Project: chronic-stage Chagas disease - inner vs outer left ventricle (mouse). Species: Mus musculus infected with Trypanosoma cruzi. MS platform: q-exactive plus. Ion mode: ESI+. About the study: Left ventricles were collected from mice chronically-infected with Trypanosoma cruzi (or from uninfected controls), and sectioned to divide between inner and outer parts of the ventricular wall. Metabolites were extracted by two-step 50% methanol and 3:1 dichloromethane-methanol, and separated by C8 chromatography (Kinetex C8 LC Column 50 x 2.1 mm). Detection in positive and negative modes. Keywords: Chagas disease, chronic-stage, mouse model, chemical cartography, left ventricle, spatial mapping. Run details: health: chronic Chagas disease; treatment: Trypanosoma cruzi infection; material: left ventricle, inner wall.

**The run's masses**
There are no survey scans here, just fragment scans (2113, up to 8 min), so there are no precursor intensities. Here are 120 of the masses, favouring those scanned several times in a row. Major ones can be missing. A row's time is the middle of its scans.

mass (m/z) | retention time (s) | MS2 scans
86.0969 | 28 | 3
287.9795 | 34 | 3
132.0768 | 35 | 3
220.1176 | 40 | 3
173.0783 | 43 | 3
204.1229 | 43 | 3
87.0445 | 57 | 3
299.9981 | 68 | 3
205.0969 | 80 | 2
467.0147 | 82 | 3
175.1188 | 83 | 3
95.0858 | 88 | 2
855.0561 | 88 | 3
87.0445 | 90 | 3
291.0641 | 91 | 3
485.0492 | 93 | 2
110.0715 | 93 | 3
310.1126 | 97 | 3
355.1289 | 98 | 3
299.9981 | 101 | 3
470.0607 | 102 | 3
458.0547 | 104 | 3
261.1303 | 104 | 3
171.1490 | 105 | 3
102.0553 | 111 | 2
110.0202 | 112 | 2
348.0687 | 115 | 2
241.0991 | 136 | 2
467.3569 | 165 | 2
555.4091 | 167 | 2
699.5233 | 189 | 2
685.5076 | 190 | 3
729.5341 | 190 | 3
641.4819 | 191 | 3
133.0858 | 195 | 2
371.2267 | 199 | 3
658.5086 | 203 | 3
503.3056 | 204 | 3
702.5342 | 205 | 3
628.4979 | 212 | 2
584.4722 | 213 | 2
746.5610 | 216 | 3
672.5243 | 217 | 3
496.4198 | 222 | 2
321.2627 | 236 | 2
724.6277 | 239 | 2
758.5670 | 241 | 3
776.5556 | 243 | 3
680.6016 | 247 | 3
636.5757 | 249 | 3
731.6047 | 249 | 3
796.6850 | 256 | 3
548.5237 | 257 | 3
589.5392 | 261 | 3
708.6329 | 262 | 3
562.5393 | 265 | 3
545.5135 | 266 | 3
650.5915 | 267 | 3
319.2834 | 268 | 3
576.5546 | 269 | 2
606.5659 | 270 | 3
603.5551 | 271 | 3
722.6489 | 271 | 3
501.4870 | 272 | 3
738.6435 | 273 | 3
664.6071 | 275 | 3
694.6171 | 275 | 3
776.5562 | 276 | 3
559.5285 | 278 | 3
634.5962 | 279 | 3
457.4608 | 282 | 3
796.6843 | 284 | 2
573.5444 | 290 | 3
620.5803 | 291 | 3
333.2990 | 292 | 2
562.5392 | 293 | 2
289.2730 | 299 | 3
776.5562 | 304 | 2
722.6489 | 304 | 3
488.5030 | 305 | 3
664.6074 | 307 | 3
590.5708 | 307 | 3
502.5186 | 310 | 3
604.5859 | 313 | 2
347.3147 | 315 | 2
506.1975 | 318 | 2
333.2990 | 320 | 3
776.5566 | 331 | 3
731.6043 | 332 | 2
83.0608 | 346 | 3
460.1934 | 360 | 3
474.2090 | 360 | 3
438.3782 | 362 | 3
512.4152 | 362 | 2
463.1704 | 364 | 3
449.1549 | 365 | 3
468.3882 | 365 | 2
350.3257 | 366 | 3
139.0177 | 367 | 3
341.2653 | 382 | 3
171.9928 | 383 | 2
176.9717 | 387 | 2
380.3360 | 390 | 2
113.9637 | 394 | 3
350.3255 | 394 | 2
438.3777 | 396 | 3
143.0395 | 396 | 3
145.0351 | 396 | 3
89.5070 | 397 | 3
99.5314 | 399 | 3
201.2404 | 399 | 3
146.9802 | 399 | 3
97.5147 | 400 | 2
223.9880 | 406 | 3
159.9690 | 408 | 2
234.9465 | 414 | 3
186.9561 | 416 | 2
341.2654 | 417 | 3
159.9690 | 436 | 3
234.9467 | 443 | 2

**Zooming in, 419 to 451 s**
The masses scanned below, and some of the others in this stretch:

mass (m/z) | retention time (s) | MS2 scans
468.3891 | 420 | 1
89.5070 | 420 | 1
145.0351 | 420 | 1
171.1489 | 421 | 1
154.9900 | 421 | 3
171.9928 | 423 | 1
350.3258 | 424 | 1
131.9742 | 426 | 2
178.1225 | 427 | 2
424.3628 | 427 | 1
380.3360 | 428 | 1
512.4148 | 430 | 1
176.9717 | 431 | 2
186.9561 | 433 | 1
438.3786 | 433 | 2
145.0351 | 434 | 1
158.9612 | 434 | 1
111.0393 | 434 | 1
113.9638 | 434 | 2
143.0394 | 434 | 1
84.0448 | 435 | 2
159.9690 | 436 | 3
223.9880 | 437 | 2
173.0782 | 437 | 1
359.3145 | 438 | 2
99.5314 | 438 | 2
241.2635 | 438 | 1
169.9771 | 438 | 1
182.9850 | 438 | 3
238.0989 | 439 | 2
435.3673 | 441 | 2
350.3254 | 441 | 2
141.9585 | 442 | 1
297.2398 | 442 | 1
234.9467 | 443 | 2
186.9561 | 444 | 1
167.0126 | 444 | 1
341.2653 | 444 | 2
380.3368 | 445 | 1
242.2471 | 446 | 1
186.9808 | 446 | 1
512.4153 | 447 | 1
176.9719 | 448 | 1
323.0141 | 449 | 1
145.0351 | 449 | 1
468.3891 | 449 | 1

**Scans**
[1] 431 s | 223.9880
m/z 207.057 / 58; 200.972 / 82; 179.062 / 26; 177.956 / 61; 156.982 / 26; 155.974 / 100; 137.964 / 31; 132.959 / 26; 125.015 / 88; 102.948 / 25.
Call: Likely inorganic or metal-containing ion. A better scan would help confirm this.

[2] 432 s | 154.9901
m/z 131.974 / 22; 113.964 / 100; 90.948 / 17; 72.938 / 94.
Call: Likely inorganic or metal-containing ion.

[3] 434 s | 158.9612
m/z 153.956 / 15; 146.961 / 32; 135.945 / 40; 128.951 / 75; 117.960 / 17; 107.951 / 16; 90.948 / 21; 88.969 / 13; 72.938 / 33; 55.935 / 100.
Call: Likely inorganic or metal-containing ion.

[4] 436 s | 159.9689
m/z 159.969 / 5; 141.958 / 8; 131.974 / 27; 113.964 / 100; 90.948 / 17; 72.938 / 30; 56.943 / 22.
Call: Likely inorganic or metal-containing ion.

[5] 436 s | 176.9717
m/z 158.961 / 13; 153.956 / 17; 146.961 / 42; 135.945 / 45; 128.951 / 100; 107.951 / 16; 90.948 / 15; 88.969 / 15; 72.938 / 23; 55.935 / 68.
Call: Likely inorganic or metal-containing ion.

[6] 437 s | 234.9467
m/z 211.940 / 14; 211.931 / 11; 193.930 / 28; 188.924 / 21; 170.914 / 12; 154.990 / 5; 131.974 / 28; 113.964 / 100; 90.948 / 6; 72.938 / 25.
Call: Likely inorganic or metal-containing ion.

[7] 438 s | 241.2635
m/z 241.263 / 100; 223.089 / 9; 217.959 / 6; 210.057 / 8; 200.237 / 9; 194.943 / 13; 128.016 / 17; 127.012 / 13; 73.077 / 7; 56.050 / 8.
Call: Small ions: 73.077 C3H9N2+, 56.050 C3H6N+.

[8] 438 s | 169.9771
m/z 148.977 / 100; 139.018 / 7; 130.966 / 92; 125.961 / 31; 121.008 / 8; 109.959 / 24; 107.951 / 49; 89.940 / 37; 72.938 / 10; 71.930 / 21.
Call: Likely inorganic or metal-containing ion.

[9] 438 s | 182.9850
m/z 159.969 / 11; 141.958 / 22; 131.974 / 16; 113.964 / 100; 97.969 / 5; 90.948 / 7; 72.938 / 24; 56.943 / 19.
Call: Likely inorganic or metal-containing ion.

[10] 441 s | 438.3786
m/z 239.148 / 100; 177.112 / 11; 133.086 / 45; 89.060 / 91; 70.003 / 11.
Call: Likely formula C23H48O6 ([M+NH4]+, ion C23H52NO6+). Likely class: Organooxygen compounds.
Fragment ions: 239.148: C10H23O6+
Chance of each structure for C23H48O6 [M+NH4]+: 2-[2-[2-[2-(2-tridecoxyethoxy)ethoxy]ethoxy]ethoxy]ethanol, CCCCCCCCCCCCCOCCOCCOCCOCCOCCO 0.20; CCCCCCCCCCCC(C)OCCOCCOCCOCCOCCO (in silico) 0.11; none of these 0.69

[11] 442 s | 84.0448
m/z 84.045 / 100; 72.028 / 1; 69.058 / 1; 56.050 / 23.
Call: Likely formula C4H5NO ([M+H]+, ion C4H6NO+).
Fragment ions: 56.050: C3H6N+ loss of CO; 84.045: C4H6NO+ precursor

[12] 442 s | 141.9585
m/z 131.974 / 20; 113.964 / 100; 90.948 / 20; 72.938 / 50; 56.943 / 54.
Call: Likely inorganic or metal-containing ion.

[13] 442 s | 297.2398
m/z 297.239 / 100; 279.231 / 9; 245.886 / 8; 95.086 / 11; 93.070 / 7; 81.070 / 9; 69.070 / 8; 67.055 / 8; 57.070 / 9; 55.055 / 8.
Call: Losses from the precursor: H2O to 279.231. Small ions: 95.086 C7H11+, 93.070 C7H9+, 81.070 C6H9+, 69.070 C5H9+, 67.055 C5H7+, 57.070 C4H9+, 55.055 C4H7+.

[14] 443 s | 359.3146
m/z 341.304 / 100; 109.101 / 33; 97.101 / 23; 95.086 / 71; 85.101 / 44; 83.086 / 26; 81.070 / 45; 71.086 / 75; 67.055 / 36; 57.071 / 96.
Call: Likely formula C21H42O4 ([M+H]+, ion C21H43O4+). Likely class: Glycerolipids.
Fragment ions: 57.071: C4H9+; 67.055: C5H7+; 71.086: C5H11+; 81.070: C6H9+; 83.086: C6H11+; 85.101: C6H13+; 95.086: C7H11+; 97.101: C7H13+; 109.101: C8H13+; 341.304: C21H41O3+ loss of H2O

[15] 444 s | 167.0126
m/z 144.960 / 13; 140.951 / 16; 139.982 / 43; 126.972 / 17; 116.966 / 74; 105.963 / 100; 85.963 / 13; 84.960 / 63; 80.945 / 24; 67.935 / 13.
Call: Likely inorganic or metal-containing ion.

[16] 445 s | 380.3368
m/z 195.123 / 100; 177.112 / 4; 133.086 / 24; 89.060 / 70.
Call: [M+NH4]+ of C20H42O5; a weak lead is 3,6,9,12-Tetraoxatetracosan-1-ol, CCCCCCCCCCCCOCCOCCOCCOCCO or something close to it. Likely class: Organooxygen compounds.
Fragment ions: 195.123: C8H19O5+

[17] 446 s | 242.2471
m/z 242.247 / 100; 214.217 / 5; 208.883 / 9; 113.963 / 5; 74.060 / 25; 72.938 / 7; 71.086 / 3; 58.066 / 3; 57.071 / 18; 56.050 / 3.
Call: Likely formula C15H31NO ([M+H]+, ion C15H32NO+).
Fragment ions: 56.050: C3H6N+; 57.071: C4H9+; 58.066: C3H8N+; 71.086: C5H11+; 74.060: C3H8NO+; 214.217: C13H28NO+ loss of C2H4; 242.247: C15H32NO+ precursor

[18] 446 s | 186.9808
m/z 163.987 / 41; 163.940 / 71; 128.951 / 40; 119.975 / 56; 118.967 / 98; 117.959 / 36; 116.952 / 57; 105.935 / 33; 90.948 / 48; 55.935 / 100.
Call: Likely inorganic or metal-containing ion.

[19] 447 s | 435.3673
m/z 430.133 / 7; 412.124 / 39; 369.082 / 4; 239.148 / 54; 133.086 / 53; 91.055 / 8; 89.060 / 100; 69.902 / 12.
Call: Tentative composition C24H51O6+. Another ion of the same compound would help confirm this.
Fragment ions: 91.055: C7H7+

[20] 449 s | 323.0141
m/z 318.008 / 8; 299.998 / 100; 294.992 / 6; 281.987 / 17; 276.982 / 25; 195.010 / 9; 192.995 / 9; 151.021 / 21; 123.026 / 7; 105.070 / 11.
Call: Likely iron adduct ion: FeC12H15N2O3S+.

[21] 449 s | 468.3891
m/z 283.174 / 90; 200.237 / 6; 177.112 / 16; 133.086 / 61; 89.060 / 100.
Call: Likely formula C24H50O7 ([M+NH4]+, ion C24H54NO7+). Likely class: Organooxygen compounds.
Fragment ions: 200.237: C13H30N+; 283.174: C12H27O7+
Chance of each structure for C24H50O7 [M+NH4]+: Hexaethylene glycol monododecyl ether, CCCCCCCCCCCCOCCOCCOCCOCCOCCOCCO 0.15; CCCCCCCCCCC(C)OCCOCCOCCOCCOCCOCCO (in silico) 0.05; CCCCCCCC(CCCC)OCCOCCOCCOCCOCCOCCO 0.04; none of these 0.76

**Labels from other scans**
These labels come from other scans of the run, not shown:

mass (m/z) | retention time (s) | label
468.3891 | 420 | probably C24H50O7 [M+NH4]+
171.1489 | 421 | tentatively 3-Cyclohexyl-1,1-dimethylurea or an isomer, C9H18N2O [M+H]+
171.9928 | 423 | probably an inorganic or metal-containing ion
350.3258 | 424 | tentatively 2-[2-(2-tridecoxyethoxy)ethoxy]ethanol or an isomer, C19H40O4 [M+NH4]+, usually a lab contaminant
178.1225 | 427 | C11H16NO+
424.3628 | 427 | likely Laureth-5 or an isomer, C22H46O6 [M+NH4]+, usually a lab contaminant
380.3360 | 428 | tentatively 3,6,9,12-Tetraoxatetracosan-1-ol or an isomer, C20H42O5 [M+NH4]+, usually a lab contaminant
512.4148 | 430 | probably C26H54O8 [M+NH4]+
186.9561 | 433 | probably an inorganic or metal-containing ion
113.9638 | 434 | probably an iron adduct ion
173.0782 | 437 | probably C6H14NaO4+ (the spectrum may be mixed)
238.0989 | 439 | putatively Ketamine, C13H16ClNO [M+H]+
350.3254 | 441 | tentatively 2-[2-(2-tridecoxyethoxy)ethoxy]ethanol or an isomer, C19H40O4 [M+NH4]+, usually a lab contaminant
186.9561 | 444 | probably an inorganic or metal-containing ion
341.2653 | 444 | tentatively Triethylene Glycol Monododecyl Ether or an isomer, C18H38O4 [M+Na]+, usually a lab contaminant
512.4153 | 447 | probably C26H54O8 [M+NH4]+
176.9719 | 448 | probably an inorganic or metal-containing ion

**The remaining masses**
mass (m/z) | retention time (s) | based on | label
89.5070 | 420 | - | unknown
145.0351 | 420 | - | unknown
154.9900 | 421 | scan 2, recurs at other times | probably an inorganic or metal-containing ion (perhaps background, or a peak's tail)
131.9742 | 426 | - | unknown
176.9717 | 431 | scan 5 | probably an inorganic or metal-containing ion
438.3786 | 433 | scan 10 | probably C23H48O6 [M+NH4]+
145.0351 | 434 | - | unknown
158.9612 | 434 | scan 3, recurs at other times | probably an inorganic or metal-containing ion (perhaps background, or a peak's tail)
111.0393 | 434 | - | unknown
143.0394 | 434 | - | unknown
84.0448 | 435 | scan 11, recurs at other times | probably C4H5NO [M+H]+ (perhaps background, or a peak's tail)
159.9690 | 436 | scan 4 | probably an inorganic or metal-containing ion
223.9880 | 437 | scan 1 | probably an inorganic or metal-containing ion
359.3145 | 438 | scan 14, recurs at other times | probably C21H42O4 [M+H]+ (perhaps background, or a peak's tail)
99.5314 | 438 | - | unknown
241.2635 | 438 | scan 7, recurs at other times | unknown (perhaps background, or a peak's tail)
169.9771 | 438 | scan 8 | probably an inorganic or metal-containing ion
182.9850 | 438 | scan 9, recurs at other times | probably an inorganic or metal-containing ion (perhaps background, or a peak's tail)
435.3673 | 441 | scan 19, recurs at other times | tentatively C24H51O6+ (perhaps background, or a peak's tail)
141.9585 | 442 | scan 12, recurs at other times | probably an inorganic or metal-containing ion (perhaps background, or a peak's tail)
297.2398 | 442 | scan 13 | unknown
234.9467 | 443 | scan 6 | probably an inorganic or metal-containing ion
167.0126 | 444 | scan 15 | probably an inorganic or metal-containing ion
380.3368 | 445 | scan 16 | tentatively 3,6,9,12-Tetraoxatetracosan-1-ol or an isomer, C20H42O5 [M+NH4]+, usually a lab contaminant
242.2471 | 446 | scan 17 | probably C15H31NO [M+H]+
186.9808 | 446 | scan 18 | probably an inorganic or metal-containing ion
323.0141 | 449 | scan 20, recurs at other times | probably an iron adduct ion (perhaps background, or a peak's tail)
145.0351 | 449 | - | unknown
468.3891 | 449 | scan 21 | probably C24H50O7 [M+NH4]+